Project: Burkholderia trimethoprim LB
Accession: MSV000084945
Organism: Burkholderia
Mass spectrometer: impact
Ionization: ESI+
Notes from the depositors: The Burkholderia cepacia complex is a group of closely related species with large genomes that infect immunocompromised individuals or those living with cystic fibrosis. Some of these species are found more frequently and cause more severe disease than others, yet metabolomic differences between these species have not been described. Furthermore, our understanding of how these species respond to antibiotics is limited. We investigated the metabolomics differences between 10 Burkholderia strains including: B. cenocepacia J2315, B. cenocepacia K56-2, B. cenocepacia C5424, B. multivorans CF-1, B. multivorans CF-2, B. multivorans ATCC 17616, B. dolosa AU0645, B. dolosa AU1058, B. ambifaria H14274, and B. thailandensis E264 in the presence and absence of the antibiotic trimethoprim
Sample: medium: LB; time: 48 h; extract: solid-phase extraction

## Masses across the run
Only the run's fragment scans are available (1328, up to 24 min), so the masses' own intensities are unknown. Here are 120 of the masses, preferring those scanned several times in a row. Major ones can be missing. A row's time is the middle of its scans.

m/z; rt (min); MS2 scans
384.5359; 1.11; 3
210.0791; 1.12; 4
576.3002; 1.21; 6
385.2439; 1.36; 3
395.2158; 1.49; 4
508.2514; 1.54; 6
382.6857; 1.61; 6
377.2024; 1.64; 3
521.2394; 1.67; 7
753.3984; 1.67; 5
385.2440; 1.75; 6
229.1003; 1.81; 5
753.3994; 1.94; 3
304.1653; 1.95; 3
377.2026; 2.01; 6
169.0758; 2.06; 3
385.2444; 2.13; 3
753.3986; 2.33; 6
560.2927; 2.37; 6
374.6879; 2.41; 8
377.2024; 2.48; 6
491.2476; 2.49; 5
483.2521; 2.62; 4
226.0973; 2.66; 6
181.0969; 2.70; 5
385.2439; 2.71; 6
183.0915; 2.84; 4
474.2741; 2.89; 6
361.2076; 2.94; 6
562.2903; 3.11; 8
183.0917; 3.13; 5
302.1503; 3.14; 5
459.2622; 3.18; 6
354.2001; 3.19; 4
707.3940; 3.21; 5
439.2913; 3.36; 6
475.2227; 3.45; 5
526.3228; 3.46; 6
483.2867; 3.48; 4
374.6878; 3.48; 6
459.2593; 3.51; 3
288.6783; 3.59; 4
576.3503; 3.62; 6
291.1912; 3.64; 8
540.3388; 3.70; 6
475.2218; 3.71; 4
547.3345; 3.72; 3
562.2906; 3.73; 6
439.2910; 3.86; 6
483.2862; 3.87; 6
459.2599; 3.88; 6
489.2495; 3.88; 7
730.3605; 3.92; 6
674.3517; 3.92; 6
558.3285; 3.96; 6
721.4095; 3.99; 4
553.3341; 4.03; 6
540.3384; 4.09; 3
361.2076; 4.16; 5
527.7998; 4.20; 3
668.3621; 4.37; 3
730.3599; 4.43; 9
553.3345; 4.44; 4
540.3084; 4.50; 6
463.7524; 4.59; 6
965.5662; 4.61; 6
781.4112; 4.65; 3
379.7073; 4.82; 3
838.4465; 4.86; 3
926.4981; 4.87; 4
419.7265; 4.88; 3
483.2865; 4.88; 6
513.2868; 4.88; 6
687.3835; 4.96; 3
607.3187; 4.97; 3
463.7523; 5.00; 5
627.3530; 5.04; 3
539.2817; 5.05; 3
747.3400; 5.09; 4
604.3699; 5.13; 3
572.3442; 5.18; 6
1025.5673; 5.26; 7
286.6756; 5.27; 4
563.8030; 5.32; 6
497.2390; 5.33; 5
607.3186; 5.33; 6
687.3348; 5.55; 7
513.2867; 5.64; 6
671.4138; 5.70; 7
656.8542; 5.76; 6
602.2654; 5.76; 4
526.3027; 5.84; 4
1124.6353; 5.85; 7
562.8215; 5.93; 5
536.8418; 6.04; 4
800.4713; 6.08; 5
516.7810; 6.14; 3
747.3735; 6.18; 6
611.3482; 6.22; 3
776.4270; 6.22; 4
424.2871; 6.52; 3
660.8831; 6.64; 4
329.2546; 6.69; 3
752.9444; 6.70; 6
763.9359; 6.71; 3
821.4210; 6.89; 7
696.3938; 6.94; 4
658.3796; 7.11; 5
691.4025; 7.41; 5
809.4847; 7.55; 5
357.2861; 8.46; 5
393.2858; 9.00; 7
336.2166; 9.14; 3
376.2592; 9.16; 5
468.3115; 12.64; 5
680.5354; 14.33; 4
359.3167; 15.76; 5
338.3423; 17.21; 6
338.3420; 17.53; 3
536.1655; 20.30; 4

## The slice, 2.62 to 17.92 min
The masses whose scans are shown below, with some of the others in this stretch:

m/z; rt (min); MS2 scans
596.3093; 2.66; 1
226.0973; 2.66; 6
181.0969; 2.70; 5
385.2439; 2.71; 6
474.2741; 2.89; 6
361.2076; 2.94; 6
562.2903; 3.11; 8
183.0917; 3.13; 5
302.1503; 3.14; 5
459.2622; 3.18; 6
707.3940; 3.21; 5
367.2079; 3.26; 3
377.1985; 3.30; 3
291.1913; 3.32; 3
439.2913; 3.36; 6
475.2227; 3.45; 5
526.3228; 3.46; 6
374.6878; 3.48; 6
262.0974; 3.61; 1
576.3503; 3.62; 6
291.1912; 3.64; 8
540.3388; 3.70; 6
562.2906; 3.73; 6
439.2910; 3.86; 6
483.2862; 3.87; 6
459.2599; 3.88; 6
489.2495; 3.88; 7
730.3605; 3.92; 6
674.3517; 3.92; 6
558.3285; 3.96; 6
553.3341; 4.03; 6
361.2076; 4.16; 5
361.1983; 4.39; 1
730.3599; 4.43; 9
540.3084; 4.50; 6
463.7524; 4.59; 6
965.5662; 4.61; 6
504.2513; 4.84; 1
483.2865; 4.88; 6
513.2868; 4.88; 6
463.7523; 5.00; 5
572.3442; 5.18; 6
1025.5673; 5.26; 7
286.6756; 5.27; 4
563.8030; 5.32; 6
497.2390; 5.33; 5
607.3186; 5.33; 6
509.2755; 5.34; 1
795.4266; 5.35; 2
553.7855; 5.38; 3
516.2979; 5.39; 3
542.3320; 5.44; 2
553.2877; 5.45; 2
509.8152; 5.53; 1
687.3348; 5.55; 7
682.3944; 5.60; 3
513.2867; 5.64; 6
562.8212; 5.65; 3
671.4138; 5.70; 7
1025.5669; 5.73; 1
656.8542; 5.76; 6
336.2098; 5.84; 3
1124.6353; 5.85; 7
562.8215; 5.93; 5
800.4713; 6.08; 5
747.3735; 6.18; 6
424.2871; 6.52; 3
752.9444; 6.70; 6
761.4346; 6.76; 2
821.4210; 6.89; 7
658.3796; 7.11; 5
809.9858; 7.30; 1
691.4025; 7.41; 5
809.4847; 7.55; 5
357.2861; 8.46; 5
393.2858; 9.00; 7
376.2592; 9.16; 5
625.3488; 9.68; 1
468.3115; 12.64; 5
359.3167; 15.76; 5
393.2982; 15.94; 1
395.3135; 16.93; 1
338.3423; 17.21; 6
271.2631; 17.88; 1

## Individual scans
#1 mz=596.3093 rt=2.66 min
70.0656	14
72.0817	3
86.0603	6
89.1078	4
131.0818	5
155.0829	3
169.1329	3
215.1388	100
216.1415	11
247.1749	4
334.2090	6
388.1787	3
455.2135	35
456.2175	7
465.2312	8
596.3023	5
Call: Small ions: 86.0603 C4H8NO+, 70.0656 C4H8N+. No confident formula. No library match.

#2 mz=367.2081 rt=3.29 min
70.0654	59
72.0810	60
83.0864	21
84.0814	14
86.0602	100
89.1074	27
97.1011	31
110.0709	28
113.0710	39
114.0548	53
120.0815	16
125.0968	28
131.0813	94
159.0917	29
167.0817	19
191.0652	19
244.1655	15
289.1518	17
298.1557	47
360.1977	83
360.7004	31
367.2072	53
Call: Small ions: 159.0917 C10H11N2+, 131.0813 C5H11N2O2+, 125.0968 C8H13O+, 120.0815 C8H10N+, 114.0548 C5H8NO2+, 113.0710 C5H9N2O+, 110.0709 C5H8N3+, 97.1011 C7H13+, 89.1074 C4H13N2+, 86.0602 C4H8NO+, 84.0814 C5H10N+, 83.0864 C6H11+, 72.0810 C4H10N+, 70.0654 C4H8N+. Often a marker: 159.0917 (tryptophan immonium), 120.0815 (phenylalanine immonium), 110.0709 (histidine immonium); isomers are possible. No confident formula. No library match.

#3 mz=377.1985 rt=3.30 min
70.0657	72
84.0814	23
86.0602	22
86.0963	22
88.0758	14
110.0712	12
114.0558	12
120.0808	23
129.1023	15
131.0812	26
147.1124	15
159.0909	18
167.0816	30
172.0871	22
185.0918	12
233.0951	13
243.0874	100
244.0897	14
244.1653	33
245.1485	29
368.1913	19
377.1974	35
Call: Small ions: 147.1124 C6H15N2O2+, 131.0812 C5H11N2O2+, 120.0808 C8H10N+, 114.0558 C5H8NO2+, 110.0712 C5H8N3+, 88.0758 C4H10NO+, 86.0963 C5H12N+, 86.0602 C4H8NO+, 84.0814 C5H10N+, 70.0657 C4H8N+. Often a marker: 120.0808 (phenylalanine immonium), 86.0963 (leucine or isoleucine immonium), 84.0814 (lysine or pipecolate immonium); isomers are possible. No confident formula. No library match.

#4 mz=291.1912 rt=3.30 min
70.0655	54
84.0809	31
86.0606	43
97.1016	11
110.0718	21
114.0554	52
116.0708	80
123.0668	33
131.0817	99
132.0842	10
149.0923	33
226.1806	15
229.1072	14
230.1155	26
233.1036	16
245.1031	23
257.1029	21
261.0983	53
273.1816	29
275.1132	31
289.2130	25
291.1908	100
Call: Ion C13H27N2O5+, likely [M+H]+ of C13H26N2O5; structure open.
Annotated peaks:
  m/z 70.0655 C4H8N+
  m/z 84.0809 C5H10N+
  m/z 86.0606 C4H8NO+
  m/z 97.1016 C7H13+
  m/z 114.0554 C5H8NO2+
  m/z 116.0708 C5H10NO2+
  m/z 131.0817 C5H11N2O2+
  m/z 149.0923 C5H13N2O3+
  m/z 273.1816 C13H25N2O4+
  m/z 291.1908 C13H27N2O5+ (precursor)

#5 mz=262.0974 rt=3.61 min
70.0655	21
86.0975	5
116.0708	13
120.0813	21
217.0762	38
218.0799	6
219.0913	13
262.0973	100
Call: Ion C16H12N3O+, likely [M+H]+ of C16H11N3O; structure open.

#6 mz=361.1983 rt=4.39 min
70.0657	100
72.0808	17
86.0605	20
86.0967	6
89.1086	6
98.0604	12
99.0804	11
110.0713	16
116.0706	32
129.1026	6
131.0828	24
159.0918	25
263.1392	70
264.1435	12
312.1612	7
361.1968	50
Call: Small ions: 159.0918 C10H11N2+, 116.0706 C5H10NO2+, 110.0713 C5H8N3+, 86.0967 C5H12N+, 86.0605 C4H8NO+, 72.0808 C4H10N+, 70.0657 C4H8N+. Often a marker: 159.0918 (tryptophan immonium), 110.0713 (histidine immonium), 70.0657 (proline immonium); isomers are possible. Candidate ion formulas, none certain: C16H29N2O7+ 0.18. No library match.

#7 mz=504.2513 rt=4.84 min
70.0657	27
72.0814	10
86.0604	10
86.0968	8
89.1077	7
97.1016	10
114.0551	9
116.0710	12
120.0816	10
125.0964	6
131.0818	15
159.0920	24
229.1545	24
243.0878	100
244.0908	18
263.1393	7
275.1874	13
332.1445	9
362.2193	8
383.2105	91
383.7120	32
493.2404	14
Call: Small ions: 159.0920 C10H11N2+, 131.0818 C5H11N2O2+, 120.0816 C8H10N+, 116.0710 C5H10NO2+, 114.0551 C5H8NO2+, 97.1016 C7H13+, 89.1077 C4H13N2+, 86.0968 C5H12N+, 86.0604 C4H8NO+, 72.0814 C4H10N+, 70.0657 C4H8N+. Often a marker: 159.0920 (tryptophan immonium), 70.0657 (proline immonium); isomers are possible. No confident formula. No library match.

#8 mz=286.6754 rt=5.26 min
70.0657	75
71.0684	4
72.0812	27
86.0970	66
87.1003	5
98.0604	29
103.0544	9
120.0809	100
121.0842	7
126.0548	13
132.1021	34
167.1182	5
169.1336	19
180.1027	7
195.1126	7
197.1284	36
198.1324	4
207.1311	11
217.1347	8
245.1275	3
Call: Small ions: 86.0970 C5H12N+, 72.0812 C4H10N+, 70.0657 C4H8N+. Often a marker: 86.0970 (leucine or isoleucine immonium), 70.0657 (proline immonium); isomers are possible. No confident formula. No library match.

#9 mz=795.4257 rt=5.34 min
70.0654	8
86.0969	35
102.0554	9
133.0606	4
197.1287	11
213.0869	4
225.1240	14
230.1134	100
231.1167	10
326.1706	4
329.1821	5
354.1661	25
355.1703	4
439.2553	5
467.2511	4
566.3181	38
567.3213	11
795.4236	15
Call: Best ion formula, uncertain: C36H59N8O12+.
Annotated peaks:
  m/z 70.0654 C4H8N+
  m/z 86.0969 C5H12N+
  m/z 102.0554 C4H8NO2+
  m/z 197.1287 C10H17N2O2+
  m/z 213.0869 C9H13N2O4+
  m/z 225.1240 C11H17N2O3+
  m/z 230.1134 C9H16N3O4+
  m/z 326.1706 C15H24N3O5+
  m/z 795.4236 C36H59N8O12+ (precursor)

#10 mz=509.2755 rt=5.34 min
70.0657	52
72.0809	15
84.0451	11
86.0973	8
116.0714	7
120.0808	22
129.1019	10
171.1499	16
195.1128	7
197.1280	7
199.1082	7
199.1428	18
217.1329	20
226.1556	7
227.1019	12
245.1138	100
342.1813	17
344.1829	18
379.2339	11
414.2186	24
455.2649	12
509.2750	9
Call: Small ions: 171.1499 C9H19N2O+, 120.0808 C8H10N+, 116.0714 C5H10NO2+, 86.0973 C5H12N+, 84.0451 C4H6NO+, 72.0809 C4H10N+, 70.0657 C4H8N+. Often a marker: 120.0808 (phenylalanine immonium), 70.0657 (proline immonium); isomers are possible. No confident formula. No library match.

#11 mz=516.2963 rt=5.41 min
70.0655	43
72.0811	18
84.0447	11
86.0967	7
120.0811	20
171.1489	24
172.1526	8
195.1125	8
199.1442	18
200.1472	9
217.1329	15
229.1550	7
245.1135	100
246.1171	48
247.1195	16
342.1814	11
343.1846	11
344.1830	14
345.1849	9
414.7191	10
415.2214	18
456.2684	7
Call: Small ions: 120.0811 C8H10N+, 86.0967 C5H12N+, 84.0447 C4H6NO+, 72.0811 C4H10N+, 70.0655 C4H8N+. Often a marker: 120.0811 (phenylalanine immonium), 70.0655 (proline immonium); isomers are possible. No confident formula. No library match.

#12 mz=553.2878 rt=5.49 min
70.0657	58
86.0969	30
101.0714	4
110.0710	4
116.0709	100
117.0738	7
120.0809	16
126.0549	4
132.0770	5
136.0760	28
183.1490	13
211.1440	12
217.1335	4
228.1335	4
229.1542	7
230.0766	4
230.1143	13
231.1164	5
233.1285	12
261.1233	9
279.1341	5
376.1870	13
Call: Small ions: 120.0809 C8H10N+, 116.0709 C5H10NO2+, 86.0969 C5H12N+, 70.0657 C4H8N+. Often a marker: 120.0809 (phenylalanine immonium), 86.0969 (leucine or isoleucine immonium), 70.0657 (proline immonium); isomers are possible. No confident formula. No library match.

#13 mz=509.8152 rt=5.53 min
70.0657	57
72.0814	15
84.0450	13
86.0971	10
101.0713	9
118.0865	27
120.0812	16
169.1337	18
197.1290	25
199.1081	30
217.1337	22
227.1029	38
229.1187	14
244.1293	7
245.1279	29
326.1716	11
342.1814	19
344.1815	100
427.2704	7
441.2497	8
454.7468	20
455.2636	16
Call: Small ions: 120.0812 C8H10N+, 118.0865 C5H12NO2+, 101.0713 C4H9N2O+, 86.0971 C5H12N+, 84.0450 C4H6NO+, 72.0814 C4H10N+, 70.0657 C4H8N+. Often a marker: 120.0812 (phenylalanine immonium), 70.0657 (proline immonium); isomers are possible. No confident formula. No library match.

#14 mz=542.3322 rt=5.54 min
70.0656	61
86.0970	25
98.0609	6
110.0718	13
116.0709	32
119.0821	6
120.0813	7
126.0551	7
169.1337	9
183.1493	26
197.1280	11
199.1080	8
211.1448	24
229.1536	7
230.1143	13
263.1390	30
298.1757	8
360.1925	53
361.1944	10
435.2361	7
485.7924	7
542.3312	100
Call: Small ions: 120.0813 C8H10N+, 116.0709 C5H10NO2+, 98.0609 C5H8NO+, 86.0970 C5H12N+, 70.0656 C4H8N+. Often a marker: 86.0970 (leucine or isoleucine immonium), 70.0656 (proline immonium); isomers are possible. No confident formula. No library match.

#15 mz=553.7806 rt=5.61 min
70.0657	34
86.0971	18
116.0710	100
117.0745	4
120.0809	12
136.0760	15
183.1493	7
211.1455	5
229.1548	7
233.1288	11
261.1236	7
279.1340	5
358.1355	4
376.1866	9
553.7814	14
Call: Small ions: 120.0809 C8H10N+, 116.0710 C5H10NO2+, 86.0971 C5H12N+, 70.0657 C4H8N+. Often a marker: 86.0971 (leucine or isoleucine immonium), 70.0657 (proline immonium); isomers are possible. No confident formula. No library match.

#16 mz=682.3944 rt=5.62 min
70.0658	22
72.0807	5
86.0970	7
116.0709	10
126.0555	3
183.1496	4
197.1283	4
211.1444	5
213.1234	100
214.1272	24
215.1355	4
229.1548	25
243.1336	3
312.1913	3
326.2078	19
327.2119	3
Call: Small ions: 116.0709 C5H10NO2+, 86.0970 C5H12N+, 72.0807 C4H10N+, 70.0658 C4H8N+. Often a marker: 70.0658 (proline immonium); isomers are possible. No confident formula. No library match.

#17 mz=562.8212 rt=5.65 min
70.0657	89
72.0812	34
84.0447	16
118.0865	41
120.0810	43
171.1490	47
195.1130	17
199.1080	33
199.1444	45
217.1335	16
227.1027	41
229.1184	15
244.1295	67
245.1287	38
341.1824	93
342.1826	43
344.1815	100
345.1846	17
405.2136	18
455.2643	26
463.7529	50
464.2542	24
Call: Small ions: 120.0810 C8H10N+, 118.0865 C5H12NO2+, 84.0447 C4H6NO+, 72.0812 C4H10N+, 70.0657 C4H8N+. Often a marker: 120.0810 (phenylalanine immonium), 84.0447 (glutamate or glutamine fragment), 70.0657 (proline immonium); isomers are possible. No confident formula. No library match.

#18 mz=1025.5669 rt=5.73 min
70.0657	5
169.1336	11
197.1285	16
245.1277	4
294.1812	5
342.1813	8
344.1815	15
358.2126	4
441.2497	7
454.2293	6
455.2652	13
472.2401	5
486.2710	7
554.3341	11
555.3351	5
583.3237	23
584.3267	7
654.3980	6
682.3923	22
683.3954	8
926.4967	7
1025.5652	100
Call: Best ion formula, uncertain: C50H77N10O13+.
Annotated peaks:
  m/z 70.0657 C4H8N+
  m/z 169.1336 C9H17N2O+
  m/z 197.1285 C10H17N2O2+
  m/z 294.1812 C15H24N3O3+
  m/z 926.4967 C45H68N9O12+
  m/z 1025.5652 C50H77N10O13+ (precursor)

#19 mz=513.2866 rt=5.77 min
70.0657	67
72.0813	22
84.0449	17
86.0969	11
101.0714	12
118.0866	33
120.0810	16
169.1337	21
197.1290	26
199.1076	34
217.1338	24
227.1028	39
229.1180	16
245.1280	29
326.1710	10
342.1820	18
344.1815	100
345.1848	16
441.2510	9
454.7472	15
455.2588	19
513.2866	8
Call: Small ions: 120.0810 C8H10N+, 118.0866 C5H12NO2+, 101.0714 C4H9N2O+, 86.0969 C5H12N+, 84.0449 C4H6NO+, 72.0813 C4H10N+, 70.0657 C4H8N+. Often a marker: 120.0810 (phenylalanine immonium), 84.0449 (glutamate or glutamine fragment), 70.0657 (proline immonium); isomers are possible. No confident formula. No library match.

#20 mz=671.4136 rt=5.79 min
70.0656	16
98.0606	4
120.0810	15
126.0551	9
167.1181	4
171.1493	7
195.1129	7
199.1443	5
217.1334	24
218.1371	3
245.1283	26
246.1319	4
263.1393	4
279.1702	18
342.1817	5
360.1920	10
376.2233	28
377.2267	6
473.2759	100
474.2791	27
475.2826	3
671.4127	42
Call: [M+H]+ of C35H54N6O7; a weak lead is CC(C)CC(NC(=O)C(Cc1ccccc1)NC(=O)C1CCCN1C(=O)C1CCCN1C(=O)C(NC(=O)C(N)C(C)C)C(C)C)C(=O)O or something close to it. Likely class: Polypeptides.
Annotated peaks:
  m/z 70.0656 C4H8N+
  m/z 98.0606 C5H8NO+
  m/z 120.0810 C8H10N+
  m/z 126.0551 C6H8NO2+
  m/z 171.1493 C9H19N2O+
  m/z 195.1129 C10H15N2O2+
  m/z 199.1443 C10H19N2O2+
  m/z 217.1334 C13H17N2O+
  m/z 245.1283 C14H17N2O2+
  m/z 279.1702 C15H23N2O3+
  m/z 342.1817 C19H24N3O3+
  m/z 360.1920 C19H26N3O4+
  m/z 376.2233 C20H30N3O4+
  m/z 671.4127 C35H55N6O7+ (precursor)

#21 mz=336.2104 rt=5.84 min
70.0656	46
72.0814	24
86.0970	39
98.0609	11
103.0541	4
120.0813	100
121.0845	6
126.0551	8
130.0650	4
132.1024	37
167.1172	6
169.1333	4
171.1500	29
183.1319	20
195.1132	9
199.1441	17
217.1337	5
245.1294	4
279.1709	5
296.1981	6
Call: Small ions: 171.1500 C9H19N2O+, 120.0813 C8H10N+, 98.0609 C5H8NO+, 86.0970 C5H12N+, 72.0814 C4H10N+, 70.0656 C4H8N+. Often a marker: 120.0813 (phenylalanine immonium), 86.0970 (leucine or isoleucine immonium), 70.0656 (proline immonium); isomers are possible. Candidate ion formulas, none certain: C18H30N3OS+ 0.21; C19H31NO2P+ 0.11. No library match.

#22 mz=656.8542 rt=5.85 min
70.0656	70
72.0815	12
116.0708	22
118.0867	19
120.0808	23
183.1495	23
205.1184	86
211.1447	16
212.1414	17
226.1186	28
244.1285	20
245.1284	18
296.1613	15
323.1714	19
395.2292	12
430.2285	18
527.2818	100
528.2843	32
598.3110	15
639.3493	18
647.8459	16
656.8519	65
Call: Small ions: 120.0808 C8H10N+, 118.0867 C5H12NO2+, 116.0708 C5H10NO2+, 72.0815 C4H10N+, 70.0656 C4H8N+. Often a marker: 120.0808 (phenylalanine immonium), 70.0656 (proline immonium); isomers are possible. No confident formula. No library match.

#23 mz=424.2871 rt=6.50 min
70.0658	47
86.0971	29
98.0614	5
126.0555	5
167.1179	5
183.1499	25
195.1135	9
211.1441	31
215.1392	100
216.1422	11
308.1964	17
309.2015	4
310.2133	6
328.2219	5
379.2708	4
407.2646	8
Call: Small ions: 126.0555 C6H8NO2+, 86.0971 C5H12N+, 70.0658 C4H8N+. Often a marker: 86.0971 (leucine or isoleucine immonium), 70.0658 (proline immonium); isomers are possible. No confident formula. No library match.

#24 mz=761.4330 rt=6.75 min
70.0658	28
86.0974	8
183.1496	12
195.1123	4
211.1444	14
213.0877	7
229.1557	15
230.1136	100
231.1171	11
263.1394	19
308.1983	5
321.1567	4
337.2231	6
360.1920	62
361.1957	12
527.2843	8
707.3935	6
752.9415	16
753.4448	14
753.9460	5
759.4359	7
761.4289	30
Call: Small ions: 86.0974 C5H12N+, 70.0658 C4H8N+. Often a marker: 70.0658 (proline immonium); isomers are possible. No confident formula. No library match.

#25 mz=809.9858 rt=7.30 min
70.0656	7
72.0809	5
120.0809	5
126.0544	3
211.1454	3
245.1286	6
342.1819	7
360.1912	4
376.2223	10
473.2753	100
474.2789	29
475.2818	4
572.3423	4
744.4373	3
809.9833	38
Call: Small ions: 72.0809 C4H10N+, 70.0656 C4H8N+. No confident formula. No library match.

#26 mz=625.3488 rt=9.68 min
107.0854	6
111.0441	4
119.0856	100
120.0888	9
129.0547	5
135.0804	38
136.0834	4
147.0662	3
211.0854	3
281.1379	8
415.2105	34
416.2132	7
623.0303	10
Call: Small ions: 119.0856 C9H11+, 107.0854 C8H11+. No confident formula. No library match.

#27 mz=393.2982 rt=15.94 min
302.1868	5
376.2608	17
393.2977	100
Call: Ion formula C22H42NaO4+; adduct and structure open. This ion alone may not settle the call.

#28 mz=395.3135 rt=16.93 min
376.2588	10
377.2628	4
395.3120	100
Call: Ion formula C22H44NaO4+; adduct and structure open. This ion alone may not settle the call.

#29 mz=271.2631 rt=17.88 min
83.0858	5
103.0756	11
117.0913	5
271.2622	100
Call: [M+H]+ of C17H34O2; a weak lead is Methyl hexadecanoate, CCCCCCCCCCCCCCCC(=O)OC or something close to it.
Possible structures for C17H34O2 [M+H]+ (probability):
  Methyl hexadecanoate, CCCCCCCCCCCCCCCC(=O)OC 0.41
  Ethyl pentadecanoate, CCCCCCCCCCCCCCC(=O)OCC 0.05
  dodecyl pentanoate, CCCCCCCCCCCCOC(=O)CCCC 0.04
  something else 0.50
Annotated peaks:
  m/z 83.0858 C6H11+
  m/z 103.0756 C5H11O2+
  m/z 117.0913 C6H13O2+
  m/z 271.2622 C17H35O2+ (precursor)

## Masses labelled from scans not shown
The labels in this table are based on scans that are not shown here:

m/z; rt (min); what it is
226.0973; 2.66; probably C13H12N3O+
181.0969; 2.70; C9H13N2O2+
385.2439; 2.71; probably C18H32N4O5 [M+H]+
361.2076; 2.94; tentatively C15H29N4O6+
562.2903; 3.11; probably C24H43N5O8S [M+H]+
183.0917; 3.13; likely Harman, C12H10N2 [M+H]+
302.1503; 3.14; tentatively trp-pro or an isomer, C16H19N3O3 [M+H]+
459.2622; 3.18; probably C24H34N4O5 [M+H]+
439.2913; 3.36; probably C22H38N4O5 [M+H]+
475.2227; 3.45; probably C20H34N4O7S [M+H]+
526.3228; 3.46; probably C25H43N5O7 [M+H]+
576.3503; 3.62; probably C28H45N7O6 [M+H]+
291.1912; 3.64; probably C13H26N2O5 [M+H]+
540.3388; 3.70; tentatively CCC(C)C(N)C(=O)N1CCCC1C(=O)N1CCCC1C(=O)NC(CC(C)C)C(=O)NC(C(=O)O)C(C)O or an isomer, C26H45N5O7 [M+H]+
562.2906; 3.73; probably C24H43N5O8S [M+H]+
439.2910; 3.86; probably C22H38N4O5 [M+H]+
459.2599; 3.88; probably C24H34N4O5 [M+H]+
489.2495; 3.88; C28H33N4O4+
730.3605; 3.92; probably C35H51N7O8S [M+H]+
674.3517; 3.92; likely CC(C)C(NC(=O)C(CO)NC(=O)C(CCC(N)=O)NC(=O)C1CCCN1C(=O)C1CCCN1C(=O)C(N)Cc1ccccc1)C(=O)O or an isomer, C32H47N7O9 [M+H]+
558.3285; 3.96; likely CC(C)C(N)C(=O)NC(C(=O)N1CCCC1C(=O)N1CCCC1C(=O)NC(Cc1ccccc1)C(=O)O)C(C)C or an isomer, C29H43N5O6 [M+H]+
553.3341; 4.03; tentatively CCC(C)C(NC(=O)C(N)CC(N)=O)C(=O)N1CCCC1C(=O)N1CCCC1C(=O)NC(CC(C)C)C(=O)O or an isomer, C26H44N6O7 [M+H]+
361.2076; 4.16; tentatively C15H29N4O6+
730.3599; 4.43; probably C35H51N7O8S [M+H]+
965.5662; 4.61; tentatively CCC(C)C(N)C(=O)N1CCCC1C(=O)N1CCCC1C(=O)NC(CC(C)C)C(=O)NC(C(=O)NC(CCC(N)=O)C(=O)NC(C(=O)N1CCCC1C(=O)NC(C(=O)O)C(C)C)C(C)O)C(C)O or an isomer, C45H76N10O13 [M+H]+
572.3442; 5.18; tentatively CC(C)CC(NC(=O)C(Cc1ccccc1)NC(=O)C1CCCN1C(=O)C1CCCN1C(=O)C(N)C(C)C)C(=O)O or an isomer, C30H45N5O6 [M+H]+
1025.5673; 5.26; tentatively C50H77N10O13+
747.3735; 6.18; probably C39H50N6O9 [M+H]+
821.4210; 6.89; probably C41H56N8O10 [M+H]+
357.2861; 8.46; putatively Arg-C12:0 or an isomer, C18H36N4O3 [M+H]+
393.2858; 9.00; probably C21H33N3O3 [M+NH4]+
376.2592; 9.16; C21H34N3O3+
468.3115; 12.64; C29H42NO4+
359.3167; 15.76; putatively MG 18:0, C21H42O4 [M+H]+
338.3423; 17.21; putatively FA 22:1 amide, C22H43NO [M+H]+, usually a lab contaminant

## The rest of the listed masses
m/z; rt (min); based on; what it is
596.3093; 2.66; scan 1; unassigned
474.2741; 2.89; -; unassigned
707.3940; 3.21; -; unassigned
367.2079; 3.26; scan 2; unassigned
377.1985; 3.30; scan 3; unassigned
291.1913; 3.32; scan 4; probably C13H26N2O5 [M+H]+
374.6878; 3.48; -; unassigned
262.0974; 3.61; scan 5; probably C16H11N3O [M+H]+
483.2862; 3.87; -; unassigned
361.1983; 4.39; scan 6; unassigned
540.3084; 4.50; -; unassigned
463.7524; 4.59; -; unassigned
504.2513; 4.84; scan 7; unassigned
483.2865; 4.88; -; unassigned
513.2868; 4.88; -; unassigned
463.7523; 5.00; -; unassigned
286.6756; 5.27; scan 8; unassigned
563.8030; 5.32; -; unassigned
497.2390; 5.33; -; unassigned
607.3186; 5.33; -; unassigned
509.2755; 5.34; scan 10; unassigned
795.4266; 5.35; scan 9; tentatively C36H59N8O12+
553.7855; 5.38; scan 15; unassigned
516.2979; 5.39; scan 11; unassigned
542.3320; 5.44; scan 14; unassigned
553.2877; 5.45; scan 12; unassigned
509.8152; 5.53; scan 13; unassigned
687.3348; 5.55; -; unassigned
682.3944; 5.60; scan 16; unassigned
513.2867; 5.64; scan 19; unassigned
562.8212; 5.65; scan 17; unassigned
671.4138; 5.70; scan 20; tentatively CC(C)CC(NC(=O)C(Cc1ccccc1)NC(=O)C1CCCN1C(=O)C1CCCN1C(=O)C(NC(=O)C(N)C(C)C)C(C)C)C(=O)O or an isomer, C35H54N6O7 [M+H]+
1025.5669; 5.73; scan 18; tentatively C50H77N10O13+
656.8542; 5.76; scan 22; unassigned
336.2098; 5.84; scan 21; unassigned
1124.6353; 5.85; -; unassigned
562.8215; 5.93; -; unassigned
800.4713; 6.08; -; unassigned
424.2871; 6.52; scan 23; unassigned
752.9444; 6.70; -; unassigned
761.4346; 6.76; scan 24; unassigned
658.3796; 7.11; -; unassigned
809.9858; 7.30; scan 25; unassigned
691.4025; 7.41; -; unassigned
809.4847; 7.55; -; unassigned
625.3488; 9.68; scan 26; unassigned
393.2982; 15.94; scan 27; probably C22H42NaO4+
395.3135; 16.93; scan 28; probably C22H44NaO4+
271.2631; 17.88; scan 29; tentatively Methyl hexadecanoate or an isomer, C17H34O2 [M+H]+